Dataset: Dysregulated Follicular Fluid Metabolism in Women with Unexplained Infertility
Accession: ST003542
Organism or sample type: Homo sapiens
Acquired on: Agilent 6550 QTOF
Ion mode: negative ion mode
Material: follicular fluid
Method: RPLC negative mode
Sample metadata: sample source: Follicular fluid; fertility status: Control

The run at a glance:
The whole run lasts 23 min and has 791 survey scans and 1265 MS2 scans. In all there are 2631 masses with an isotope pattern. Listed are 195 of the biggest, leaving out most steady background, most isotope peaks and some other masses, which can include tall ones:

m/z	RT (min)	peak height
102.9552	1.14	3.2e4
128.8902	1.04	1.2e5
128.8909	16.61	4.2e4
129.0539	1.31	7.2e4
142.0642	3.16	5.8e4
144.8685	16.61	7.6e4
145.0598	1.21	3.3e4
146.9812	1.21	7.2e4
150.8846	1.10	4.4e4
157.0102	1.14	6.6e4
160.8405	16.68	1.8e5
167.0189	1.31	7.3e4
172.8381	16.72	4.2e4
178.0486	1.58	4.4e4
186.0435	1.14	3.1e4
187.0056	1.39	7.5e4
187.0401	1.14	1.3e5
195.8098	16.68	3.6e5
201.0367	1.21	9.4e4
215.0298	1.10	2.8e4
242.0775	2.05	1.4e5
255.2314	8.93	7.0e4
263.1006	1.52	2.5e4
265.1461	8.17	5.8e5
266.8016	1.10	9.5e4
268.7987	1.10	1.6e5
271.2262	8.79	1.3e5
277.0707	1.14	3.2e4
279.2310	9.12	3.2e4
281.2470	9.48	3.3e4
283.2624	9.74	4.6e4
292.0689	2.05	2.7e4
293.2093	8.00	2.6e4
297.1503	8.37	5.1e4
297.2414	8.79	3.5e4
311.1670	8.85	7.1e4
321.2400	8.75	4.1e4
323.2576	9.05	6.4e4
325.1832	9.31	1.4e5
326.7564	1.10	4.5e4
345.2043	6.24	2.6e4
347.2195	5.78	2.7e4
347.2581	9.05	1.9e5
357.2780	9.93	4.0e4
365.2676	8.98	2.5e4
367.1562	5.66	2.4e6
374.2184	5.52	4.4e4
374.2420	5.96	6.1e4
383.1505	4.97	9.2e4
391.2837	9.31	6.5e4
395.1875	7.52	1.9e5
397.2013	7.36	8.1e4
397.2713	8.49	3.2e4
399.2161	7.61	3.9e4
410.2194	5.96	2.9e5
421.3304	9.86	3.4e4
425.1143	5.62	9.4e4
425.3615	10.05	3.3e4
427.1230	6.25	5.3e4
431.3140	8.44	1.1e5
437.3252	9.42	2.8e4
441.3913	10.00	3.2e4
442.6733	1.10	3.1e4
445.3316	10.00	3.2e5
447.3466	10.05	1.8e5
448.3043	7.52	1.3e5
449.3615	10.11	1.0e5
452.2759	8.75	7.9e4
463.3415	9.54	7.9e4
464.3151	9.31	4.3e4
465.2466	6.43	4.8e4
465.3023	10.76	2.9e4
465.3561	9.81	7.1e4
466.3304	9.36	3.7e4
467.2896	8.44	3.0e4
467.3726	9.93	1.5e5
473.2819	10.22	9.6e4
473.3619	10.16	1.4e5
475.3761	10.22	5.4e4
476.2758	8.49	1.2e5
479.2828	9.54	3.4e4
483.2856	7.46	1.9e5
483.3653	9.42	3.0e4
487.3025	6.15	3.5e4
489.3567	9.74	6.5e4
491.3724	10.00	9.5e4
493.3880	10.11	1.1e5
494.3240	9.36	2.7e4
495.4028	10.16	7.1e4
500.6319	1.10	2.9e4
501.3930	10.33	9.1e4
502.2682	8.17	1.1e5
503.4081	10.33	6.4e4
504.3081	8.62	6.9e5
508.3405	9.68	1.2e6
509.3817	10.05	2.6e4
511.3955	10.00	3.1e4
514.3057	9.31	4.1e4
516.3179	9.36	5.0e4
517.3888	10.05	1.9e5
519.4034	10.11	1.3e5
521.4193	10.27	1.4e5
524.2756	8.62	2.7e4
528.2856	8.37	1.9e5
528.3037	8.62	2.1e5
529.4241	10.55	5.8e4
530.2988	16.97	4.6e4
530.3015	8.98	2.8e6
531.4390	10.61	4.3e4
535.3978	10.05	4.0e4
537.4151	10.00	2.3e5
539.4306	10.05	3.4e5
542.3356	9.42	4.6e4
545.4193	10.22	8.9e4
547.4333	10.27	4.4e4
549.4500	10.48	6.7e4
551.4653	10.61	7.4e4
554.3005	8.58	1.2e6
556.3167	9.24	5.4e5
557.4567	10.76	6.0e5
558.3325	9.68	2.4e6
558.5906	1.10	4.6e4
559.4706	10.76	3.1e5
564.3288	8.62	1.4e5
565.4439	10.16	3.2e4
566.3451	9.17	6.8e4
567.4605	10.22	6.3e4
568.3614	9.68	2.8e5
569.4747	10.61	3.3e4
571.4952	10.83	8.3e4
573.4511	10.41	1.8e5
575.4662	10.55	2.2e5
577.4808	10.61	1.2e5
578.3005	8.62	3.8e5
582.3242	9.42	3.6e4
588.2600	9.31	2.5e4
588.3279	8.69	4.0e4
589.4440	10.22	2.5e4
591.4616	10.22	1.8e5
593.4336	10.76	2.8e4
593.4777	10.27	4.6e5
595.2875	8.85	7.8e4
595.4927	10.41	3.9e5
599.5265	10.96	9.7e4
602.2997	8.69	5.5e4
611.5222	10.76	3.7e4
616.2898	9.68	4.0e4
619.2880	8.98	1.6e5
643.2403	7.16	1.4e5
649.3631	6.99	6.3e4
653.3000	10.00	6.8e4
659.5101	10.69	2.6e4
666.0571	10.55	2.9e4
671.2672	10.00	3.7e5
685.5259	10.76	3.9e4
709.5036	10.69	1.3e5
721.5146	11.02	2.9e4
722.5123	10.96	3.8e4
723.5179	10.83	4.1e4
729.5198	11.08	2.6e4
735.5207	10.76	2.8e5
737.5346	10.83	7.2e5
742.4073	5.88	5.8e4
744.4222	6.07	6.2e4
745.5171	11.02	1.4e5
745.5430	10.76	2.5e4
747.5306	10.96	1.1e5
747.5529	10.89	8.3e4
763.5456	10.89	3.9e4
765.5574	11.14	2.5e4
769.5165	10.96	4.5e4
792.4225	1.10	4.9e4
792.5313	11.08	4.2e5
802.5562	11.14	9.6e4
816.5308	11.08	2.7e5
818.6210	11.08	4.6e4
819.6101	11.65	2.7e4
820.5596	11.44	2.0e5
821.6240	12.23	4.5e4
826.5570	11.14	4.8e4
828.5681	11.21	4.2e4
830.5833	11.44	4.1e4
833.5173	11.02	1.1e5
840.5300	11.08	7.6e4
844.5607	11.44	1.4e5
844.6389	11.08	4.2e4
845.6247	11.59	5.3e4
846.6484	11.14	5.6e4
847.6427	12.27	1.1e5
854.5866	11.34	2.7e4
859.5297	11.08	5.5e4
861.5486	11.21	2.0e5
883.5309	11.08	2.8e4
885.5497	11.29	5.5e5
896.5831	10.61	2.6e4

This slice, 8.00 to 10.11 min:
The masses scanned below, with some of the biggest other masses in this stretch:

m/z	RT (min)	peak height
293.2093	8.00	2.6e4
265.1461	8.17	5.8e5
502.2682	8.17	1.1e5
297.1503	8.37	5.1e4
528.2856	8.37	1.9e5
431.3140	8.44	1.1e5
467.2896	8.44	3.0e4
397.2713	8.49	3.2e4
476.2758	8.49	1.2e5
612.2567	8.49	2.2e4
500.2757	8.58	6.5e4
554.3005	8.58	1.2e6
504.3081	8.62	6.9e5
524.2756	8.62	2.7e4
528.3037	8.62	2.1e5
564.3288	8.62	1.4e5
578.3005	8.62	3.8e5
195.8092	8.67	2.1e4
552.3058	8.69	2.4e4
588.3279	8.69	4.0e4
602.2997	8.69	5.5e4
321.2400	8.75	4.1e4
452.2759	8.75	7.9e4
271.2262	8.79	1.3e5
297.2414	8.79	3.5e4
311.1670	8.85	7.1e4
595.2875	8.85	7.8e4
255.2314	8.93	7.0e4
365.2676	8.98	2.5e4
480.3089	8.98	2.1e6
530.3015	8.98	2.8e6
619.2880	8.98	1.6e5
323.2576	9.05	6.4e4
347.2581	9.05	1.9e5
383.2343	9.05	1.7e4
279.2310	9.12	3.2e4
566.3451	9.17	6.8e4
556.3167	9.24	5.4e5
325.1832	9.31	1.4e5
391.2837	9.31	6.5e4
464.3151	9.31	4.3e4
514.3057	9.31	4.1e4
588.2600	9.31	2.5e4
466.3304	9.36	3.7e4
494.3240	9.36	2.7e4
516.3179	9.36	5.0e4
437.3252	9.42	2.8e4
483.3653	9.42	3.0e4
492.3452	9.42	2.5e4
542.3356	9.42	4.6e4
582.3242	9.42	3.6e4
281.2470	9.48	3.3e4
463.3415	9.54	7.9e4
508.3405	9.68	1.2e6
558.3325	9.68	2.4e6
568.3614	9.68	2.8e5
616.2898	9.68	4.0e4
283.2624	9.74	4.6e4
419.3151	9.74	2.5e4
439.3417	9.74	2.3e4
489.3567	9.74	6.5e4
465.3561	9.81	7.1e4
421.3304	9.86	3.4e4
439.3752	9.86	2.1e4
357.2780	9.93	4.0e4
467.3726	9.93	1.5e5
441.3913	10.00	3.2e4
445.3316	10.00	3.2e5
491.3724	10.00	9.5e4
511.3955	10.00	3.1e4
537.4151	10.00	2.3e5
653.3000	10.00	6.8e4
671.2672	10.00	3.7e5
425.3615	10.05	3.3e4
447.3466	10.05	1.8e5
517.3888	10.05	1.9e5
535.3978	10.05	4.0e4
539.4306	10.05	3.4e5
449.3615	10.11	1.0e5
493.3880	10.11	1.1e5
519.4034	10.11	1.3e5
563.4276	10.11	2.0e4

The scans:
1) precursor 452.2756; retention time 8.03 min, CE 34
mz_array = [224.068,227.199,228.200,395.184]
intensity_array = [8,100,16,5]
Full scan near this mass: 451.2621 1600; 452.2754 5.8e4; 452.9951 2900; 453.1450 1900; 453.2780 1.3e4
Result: Probably LPC 13:0, C21H44NO7P, as [M-H]-. Estimated probability 0.78.
Peak formulas, by exact mass: 227.199: C14H27O2- | 224.068: C7H15NO5P-

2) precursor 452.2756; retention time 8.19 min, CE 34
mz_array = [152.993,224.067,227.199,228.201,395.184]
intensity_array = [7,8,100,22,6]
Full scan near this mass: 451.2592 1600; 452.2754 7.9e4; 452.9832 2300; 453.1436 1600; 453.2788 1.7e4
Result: Probably LPC 13:0, C21H44NO7P, as [M-H]-. Estimated probability 0.77.
Peak formulas, by exact mass: 227.199: C14H27O2- | 224.067: C7H15NO5P-

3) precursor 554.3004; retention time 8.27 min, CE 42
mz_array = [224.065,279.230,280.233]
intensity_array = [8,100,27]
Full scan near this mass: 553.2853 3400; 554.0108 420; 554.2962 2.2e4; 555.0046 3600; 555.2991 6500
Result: A weak lead: LPC 18:2, C26H50NO7P, [M+Cl]-. This scan alone may not settle the call. Estimated probability 0.66.
Peak formulas, by exact mass: 279.230: C18H31O2-

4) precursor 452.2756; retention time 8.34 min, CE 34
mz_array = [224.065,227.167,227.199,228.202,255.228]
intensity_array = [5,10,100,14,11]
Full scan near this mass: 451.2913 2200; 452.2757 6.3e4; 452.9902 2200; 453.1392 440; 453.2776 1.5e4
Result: Probably LPC 13:0, C21H44NO7P, as [M-H]-. This scan alone may not settle the call. Estimated probability 0.75.
Peak formulas, by exact mass: 227.199: C14H27O2- | 227.167: C16H21N-•

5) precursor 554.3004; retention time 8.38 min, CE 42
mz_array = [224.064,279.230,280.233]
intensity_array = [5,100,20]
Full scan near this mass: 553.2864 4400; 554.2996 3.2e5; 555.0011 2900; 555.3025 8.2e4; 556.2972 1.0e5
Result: A weak lead: LPC 18:2, C26H50NO7P, [M+Cl]-. This scan alone may not settle the call. Estimated probability 0.65.
Peak formulas, by exact mass: 279.230: C18H31O2-

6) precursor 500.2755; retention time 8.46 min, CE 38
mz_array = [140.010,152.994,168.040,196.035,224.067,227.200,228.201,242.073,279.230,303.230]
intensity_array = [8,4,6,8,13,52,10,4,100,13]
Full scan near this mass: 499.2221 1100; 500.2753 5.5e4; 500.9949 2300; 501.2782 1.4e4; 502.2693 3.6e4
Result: Best ion formula, uncertain: C23H44NNaO7P-. This ion alone may not settle the call. Estimated probability 0.54.
Peak formulas, by exact mass: 279.230: C18H31O2- | 227.200: C14H27O2- | 196.035: C3H12NNaO5P-

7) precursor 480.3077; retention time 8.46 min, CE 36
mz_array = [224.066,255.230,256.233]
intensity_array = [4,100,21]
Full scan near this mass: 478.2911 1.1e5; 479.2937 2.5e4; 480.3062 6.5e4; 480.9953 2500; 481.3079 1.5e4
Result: Likely formula C23H48NO7P ([M-H]-, ion C23H47NO7P-). Estimated probability 0.78. Class: Glycerophospholipids. This scan alone may not settle the call.
Possible structures for C23H48NO7P [M-H]- (probability): CCCCCCCCCCCCCCCC(=O)OCC(O)COP(=O)(O)OCCN(C)C, p=18% | CCCCCCCCCCCCCCCC(=O)OC(COCC)COP(=O)(O)OCCN, p=4% | something else, p=78%
Peak formulas, by exact mass: 255.230: C16H31O2-

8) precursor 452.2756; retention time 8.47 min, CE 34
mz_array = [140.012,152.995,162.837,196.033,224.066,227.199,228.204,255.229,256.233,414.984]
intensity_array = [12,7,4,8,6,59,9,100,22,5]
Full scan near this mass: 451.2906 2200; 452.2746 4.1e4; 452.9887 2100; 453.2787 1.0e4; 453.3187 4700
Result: LPE 16:0, C21H44NO7P, [M-H]-; lysophosphatidylethanolamine by its class-specific fragments.
Peak formulas, by exact mass: 255.229: C16H31O2- | 227.199: C14H27O2- | 152.995: C3H6O5P- | 140.012: C2H7NO4P-

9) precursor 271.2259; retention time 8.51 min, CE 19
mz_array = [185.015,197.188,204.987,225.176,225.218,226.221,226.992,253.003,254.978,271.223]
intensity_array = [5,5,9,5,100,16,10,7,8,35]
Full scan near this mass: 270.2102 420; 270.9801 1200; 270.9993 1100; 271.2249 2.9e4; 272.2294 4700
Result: Ion formula C16H31O3-; adduct and structure open.

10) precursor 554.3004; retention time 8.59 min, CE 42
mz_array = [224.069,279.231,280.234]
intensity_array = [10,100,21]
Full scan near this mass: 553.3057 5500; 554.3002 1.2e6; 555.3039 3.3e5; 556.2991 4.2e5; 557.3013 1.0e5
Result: Formula: undetermined. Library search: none.

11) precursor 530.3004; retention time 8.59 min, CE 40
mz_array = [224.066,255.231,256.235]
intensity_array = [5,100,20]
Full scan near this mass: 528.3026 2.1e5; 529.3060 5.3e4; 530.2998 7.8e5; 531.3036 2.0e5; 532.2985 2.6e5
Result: Probably LPC 16:0, C24H50NO7P, as [M+Cl]-. This scan alone may not settle the call. Estimated probability 0.71.
Peak formulas, by exact mass: 255.231: C16H31O2-

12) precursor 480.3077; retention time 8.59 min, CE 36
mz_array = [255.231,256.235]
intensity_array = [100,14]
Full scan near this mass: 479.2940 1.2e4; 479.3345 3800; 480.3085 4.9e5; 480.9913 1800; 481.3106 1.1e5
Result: Likely formula C23H48NO7P ([M-H]-, ion C23H47NO7P-). Estimated probability 0.99. Class: Glycerophospholipids.
Peak formulas, by exact mass: 255.231: C16H31O2-

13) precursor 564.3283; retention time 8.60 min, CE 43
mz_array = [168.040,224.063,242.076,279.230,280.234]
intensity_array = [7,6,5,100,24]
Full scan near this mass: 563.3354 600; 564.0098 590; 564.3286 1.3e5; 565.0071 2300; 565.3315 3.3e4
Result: This mass peaks at the same time as that of scan 3, and the two masses fit one molecule, C26H50NO7P, as [M+Cl]- there and [M+HCOO]- here. A weak lead: LPC 18:2, C26H50NO7P, [M+HCOO]-. Estimated probability 0.54.
Peak formulas, by exact mass: 279.230: C18H31O2-

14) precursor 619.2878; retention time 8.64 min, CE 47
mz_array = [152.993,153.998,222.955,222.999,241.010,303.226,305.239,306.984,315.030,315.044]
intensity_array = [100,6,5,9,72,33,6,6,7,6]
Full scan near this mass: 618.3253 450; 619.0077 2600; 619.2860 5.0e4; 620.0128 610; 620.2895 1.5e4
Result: Ion formula C29H48O12P-; adduct and structure open. This scan alone may not settle the call.

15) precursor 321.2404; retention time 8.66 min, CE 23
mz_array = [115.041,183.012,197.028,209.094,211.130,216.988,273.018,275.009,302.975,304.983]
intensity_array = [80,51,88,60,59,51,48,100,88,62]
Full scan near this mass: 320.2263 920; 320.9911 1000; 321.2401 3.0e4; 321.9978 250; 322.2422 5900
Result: Best ion formula, uncertain: C20H33O3-. Much of the strong signal is not assigned to this ion.

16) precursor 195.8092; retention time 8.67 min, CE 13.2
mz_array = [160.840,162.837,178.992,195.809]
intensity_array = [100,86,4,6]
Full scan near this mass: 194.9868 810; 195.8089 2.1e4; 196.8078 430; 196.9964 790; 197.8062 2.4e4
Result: Reads as inorganic or metal-containing ion. Estimated probability 0.80.

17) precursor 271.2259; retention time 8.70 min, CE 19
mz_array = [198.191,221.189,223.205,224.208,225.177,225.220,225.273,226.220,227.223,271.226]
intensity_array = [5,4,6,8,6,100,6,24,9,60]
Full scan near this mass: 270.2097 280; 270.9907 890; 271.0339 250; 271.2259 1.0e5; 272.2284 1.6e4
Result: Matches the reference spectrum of 2-hydroxypalmitic acid. Formula C16H32O3, ion [M-H]-, structure CCCCCCCCCCCCCCC(O)C(=O)O. In shorthand, FA 16:0;O. The spectrum does not separate it from 16-hydroxypalmitic acid.
Peak formulas, by exact mass: 271.226: C16H31O3- (precursor) | 225.220: C15H29O- | 223.205: C15H27O- | 221.189: C15H25O-

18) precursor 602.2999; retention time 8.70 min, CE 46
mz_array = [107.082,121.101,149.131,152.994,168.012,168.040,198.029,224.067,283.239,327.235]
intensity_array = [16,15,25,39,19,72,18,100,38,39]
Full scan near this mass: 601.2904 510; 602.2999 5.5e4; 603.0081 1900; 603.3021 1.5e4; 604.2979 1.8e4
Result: Small ions: 168.040 C6H6N3O3-, 121.101 C9H13-. Formula: undetermined. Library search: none.

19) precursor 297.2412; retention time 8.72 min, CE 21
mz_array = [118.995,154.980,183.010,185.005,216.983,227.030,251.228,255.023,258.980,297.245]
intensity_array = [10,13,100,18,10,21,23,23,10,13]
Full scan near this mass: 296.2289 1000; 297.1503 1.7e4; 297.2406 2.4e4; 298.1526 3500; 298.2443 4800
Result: Best ion formula, uncertain: C18H33O3-.

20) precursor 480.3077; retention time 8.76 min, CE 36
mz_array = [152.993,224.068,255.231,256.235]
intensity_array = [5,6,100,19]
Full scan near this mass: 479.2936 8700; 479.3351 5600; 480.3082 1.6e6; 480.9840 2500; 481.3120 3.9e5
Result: Likely formula C23H48NO7P ([M-H]-, ion C23H47NO7P-). Estimated probability 0.99. Class: Glycerophospholipids.
Peak formulas, by exact mass: 255.231: C16H31O2- | 224.068: C7H15NO5P-

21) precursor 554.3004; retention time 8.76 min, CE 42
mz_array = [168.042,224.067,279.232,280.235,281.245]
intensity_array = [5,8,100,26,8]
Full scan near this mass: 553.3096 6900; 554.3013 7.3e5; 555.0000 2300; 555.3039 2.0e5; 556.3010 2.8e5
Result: Formula: undetermined. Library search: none.

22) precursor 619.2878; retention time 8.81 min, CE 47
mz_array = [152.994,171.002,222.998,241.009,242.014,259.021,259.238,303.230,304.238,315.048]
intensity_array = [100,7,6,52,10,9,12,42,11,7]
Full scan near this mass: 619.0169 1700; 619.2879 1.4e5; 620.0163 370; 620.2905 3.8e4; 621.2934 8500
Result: lysophosphatidylinositol; LPI 20:4; C29H49O12P; [M-H]-.
Peak formulas, by exact mass: 315.048: C16H11O7- | 304.238: C20H32O2-• | 303.230: C20H31O2- | 259.021: C6H12O9P- | 241.009: C6H10O8P- | 222.998: C6H8O7P- | 152.994: C3H6O5P-

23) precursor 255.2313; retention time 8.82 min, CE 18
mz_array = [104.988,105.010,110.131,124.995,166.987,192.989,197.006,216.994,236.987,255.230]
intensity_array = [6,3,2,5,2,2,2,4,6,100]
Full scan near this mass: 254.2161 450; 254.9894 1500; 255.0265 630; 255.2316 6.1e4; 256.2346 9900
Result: This mass peaks at the same time as that of scan 11, which has this ion among its fragments, so it may be a piece broken off in the ion source. Without that clue: Best ion formula, uncertain: C16H31O2-.

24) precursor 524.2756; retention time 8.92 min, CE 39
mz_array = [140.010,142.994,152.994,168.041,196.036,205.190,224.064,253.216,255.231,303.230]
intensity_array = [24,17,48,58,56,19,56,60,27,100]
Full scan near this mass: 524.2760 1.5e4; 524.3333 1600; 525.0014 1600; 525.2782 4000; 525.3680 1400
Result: Best ion formula, uncertain: C27H43NO7P-. Estimated probability 0.57.
Possible structures for C27H44NO7P [M-H]- (probability): GP-NAE 22:6, CCC=CCC=CCC=CCC=CCC=CCC=CCCC(=O)NCCOP(=O)(O)OCC(O)CO, p=18% | something else, p=82%
Peak formulas, by exact mass: 303.230: C20H31O2- | 255.231: C16H31O2- | 253.216: C16H29O2- | 196.036: C5H11NO5P- | 168.041: C8H8O4-• | 152.994: C3H6O5P- | 140.010: C6H4O4-•

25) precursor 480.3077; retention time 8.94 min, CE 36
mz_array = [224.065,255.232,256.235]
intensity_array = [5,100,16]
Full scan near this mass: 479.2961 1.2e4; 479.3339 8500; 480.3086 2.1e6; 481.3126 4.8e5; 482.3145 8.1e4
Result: Likely formula C23H48NO7P ([M-H]-, ion C23H47NO7P-). Estimated probability 0.99.
Peak formulas, by exact mass: 255.232: C16H31O2-

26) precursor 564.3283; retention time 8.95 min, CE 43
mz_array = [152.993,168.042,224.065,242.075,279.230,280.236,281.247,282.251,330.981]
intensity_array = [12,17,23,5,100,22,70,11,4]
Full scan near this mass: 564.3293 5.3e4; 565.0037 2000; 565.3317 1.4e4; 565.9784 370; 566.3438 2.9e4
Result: This mass peaks at the same time as that of scan 3, and together they fit one molecule, C26H50NO7P, as [M+Cl]- there and [M+HCOO]- here. A weak lead: LPC 18:2, C26H50NO7P, [M+HCOO]-. This scan alone may not settle the call. Estimated probability 0.60.
Peak formulas, by exact mass: 281.247: C18H33O2- | 279.230: C18H31O2- | 168.042: C4H11NO4P-

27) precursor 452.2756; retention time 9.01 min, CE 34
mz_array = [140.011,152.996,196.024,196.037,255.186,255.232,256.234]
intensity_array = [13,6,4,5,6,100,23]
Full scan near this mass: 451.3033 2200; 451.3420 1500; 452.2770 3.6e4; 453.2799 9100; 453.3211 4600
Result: Level 3: LPE 16:0 | C21H44NO7P | [M-H]-.
Peak formulas, by exact mass: 255.232: C16H31O2- | 196.037: C5H11NO5P- | 140.011: C2H7NO4P-

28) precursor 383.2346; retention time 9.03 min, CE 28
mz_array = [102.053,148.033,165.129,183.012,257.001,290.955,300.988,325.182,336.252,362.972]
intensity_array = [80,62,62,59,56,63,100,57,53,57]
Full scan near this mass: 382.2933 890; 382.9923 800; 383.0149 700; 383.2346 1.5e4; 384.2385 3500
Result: Best ion formula, uncertain: C22H36ClO3-. This ion alone may not settle the call. Much of the strong signal is not assigned to this ion.

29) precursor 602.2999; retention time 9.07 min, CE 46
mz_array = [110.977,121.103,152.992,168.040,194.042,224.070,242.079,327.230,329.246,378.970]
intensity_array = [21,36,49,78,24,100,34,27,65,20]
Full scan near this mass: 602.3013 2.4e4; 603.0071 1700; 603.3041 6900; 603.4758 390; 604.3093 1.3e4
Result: Formula candidates: C33H43F3N3O2S-, score 0.30. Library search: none.

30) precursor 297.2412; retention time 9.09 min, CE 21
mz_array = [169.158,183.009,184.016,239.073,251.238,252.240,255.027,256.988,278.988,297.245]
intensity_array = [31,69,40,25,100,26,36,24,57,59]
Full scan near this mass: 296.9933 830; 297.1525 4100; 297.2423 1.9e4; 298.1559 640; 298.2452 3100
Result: Ion formula C18H33O3-; adduct and structure open. Much of the strong signal is not assigned to this ion.

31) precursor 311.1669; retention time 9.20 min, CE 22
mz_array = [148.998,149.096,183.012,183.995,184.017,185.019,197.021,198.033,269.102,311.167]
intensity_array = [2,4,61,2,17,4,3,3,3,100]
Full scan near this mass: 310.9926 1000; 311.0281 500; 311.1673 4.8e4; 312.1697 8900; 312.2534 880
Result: Ion formula C17H27O3S-; adduct and structure open. This scan alone may not settle the call.

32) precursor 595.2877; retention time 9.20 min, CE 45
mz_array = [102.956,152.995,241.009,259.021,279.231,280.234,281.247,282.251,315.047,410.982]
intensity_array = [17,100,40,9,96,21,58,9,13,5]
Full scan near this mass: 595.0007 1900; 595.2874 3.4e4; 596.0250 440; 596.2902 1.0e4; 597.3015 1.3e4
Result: Fragments are those of a lysophosphatidylinositol. Mass fits LPI 18:2, C27H49O12P, as [M-H]-.
Peak formulas, by exact mass: 281.247: C18H33O2- | 279.231: C18H31O2- | 241.009: C6H10O8P- | 152.995: C3H6O5P-

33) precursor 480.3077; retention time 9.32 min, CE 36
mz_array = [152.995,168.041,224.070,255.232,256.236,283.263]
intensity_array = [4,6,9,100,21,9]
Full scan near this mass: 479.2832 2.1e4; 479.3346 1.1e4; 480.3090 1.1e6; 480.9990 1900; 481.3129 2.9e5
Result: Likely formula C23H48NO7P ([M-H]-, ion C23H47NO7P-). Estimated probability 0.98. Class: Glycerophospholipids.
Peak formulas, by exact mass: 283.263: C18H35O2- | 255.232: C16H31O2- | 152.995: C3H6O5P-

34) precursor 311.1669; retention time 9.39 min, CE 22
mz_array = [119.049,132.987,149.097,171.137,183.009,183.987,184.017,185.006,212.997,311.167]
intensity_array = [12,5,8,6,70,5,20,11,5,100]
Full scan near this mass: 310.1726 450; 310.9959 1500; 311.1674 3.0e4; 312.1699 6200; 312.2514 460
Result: Ion formula C17H27O3S-; adduct and structure open. This scan alone may not settle the call.

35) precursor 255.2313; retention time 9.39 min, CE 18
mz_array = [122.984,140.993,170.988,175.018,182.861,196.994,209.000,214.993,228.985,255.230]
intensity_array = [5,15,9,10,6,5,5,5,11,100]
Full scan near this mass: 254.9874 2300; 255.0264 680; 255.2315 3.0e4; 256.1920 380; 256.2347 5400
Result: This mass peaks at the same time as that of scan 11, which has this ion among its fragments, so it may be a piece broken off in the ion source. From this scan alone: Best ion formula, uncertain: C16H31O2-.

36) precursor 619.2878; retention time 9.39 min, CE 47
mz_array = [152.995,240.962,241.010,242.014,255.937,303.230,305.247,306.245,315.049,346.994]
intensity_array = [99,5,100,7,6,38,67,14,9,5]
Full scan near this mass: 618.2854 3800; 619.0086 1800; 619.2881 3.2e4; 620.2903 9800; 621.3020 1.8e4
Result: [M-H]- of LPI 20:4, C29H49O12P (rule-based lipid annotation).
Peak formulas, by exact mass: 315.049: C16H11O7- | 305.247: C20H33O2- | 303.230: C20H31O2- | 241.010: C6H10O8P- | 152.995: C3H6O5P-

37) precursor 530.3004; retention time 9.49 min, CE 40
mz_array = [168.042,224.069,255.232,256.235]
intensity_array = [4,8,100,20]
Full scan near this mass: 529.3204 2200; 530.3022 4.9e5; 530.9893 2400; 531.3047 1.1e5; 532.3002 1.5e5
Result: Best ion formula, uncertain: C24H50ClNO7P-. This ion alone may not settle the call. Estimated probability 0.58.
Peak formulas, by exact mass: 255.232: C16H31O2-

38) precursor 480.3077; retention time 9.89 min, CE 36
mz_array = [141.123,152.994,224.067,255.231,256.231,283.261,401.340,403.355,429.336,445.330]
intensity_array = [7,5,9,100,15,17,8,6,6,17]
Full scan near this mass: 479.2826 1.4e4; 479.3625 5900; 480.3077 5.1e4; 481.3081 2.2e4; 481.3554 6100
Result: Best ion formula, uncertain: C23H47NO7P-. Estimated probability 0.57. Class: Glycerophospholipids.
Possible structures for C23H48NO7P [M-H]- (probability): CCCCCCCCCCCCCCCC(=O)OCC(O)COP(=O)(O)OCCN(C)C, p=38% | something else, p=62%
Peak formulas, by exact mass: 283.261: C18H35O2- | 255.231: C16H31O2- | 224.067: C7H15NO5P- | 152.994: C3H6O5P-

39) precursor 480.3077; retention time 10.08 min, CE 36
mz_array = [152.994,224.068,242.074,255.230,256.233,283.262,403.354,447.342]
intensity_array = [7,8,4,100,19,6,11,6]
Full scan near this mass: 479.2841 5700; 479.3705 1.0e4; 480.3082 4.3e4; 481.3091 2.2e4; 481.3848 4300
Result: Likely formula C23H48NO7P ([M-H]-, ion C23H47NO7P-). Estimated probability 0.78. Class: Glycerophospholipids. This scan alone may not settle the call.
Possible structures for C23H48NO7P [M-H]- (probability): CCCCCCCCCCCCCCCC(=O)OCC(O)COP(=O)(O)OCCN(C)C, p=18% | CCCCCCCCCCCCCCCC(=O)OC(COCC)COP(=O)(O)OCCN, p=4% | something else, p=78%
Peak formulas, by exact mass: 283.262: C18H35O2- | 255.230: C16H31O2- | 224.068: C7H15NO5P- | 152.994: C3H6O5P-

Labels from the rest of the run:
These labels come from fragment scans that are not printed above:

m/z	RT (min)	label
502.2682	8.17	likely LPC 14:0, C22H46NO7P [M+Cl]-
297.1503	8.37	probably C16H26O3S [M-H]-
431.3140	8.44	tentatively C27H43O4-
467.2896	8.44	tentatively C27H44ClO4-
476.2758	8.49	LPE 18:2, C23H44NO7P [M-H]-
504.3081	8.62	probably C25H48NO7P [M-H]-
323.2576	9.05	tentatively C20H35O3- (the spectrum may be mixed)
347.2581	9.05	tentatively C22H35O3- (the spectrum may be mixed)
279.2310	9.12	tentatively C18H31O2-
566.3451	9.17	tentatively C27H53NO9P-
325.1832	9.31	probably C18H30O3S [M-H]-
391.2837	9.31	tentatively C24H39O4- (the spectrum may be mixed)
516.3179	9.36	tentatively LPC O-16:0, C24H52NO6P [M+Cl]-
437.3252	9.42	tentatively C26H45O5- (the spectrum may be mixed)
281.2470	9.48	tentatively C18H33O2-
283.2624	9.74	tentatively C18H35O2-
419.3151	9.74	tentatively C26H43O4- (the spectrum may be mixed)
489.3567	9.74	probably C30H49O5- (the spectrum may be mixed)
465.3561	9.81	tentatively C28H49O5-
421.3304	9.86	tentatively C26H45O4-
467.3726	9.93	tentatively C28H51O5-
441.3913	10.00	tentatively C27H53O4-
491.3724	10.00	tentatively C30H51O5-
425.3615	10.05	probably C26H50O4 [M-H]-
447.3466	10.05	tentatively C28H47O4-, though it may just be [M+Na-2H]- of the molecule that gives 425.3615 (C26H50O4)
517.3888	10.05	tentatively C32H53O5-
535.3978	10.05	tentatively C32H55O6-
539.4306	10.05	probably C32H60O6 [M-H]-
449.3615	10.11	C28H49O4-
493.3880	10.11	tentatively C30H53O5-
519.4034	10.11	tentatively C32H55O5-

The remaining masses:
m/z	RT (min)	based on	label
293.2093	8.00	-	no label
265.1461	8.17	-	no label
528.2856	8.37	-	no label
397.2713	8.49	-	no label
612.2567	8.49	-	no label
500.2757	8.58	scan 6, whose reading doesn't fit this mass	no label
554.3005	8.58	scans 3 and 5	tentatively LPC 18:2, C26H50NO7P [M+Cl]-
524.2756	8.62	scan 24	tentatively C27H43NO7P-
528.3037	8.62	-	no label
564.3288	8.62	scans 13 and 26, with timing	probably [M+HCOO]- of the molecule that gives 554.3005 (tentatively LPC 18:2)
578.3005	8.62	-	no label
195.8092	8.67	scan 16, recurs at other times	probably an inorganic or metal-containing ion (perhaps background, or a peak's tail)
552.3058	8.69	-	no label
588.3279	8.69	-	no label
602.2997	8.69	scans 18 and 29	no label
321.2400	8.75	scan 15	tentatively C20H33O3- (the spectrum may be mixed)
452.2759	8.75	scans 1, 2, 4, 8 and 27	likely LPC 13:0, C21H44NO7P [M-H]-, often an added standard
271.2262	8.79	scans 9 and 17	putatively 2-hydroxypalmitic acid or an isomer, C16H32O3 [M-H]-
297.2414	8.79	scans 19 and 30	tentatively C18H33O3-
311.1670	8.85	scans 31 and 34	probably C17H27O3S-
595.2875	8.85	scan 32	LPI 18:2, C27H49O12P [M-H]-
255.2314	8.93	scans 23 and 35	tentatively C16H31O2-
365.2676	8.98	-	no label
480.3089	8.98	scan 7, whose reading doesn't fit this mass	no label
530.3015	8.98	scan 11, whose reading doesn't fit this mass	no label
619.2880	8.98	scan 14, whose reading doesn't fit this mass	no label
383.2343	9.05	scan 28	tentatively C22H36ClO3- (the spectrum may be mixed)
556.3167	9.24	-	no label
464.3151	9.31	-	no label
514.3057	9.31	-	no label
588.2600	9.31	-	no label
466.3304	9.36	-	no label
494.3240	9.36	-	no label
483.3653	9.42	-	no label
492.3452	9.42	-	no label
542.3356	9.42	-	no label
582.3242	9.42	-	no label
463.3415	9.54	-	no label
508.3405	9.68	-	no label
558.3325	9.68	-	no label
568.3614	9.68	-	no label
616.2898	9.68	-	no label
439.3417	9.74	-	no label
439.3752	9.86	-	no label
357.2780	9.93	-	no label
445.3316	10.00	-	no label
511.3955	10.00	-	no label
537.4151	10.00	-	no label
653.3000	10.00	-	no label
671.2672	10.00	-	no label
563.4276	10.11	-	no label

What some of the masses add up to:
- At 8.58 min, 2 masses probably come from one molecule, tentatively LPC 18:2 (C26H50NO7P): 554.3005 [M+Cl]- and 564.3288 [M+HCOO]-.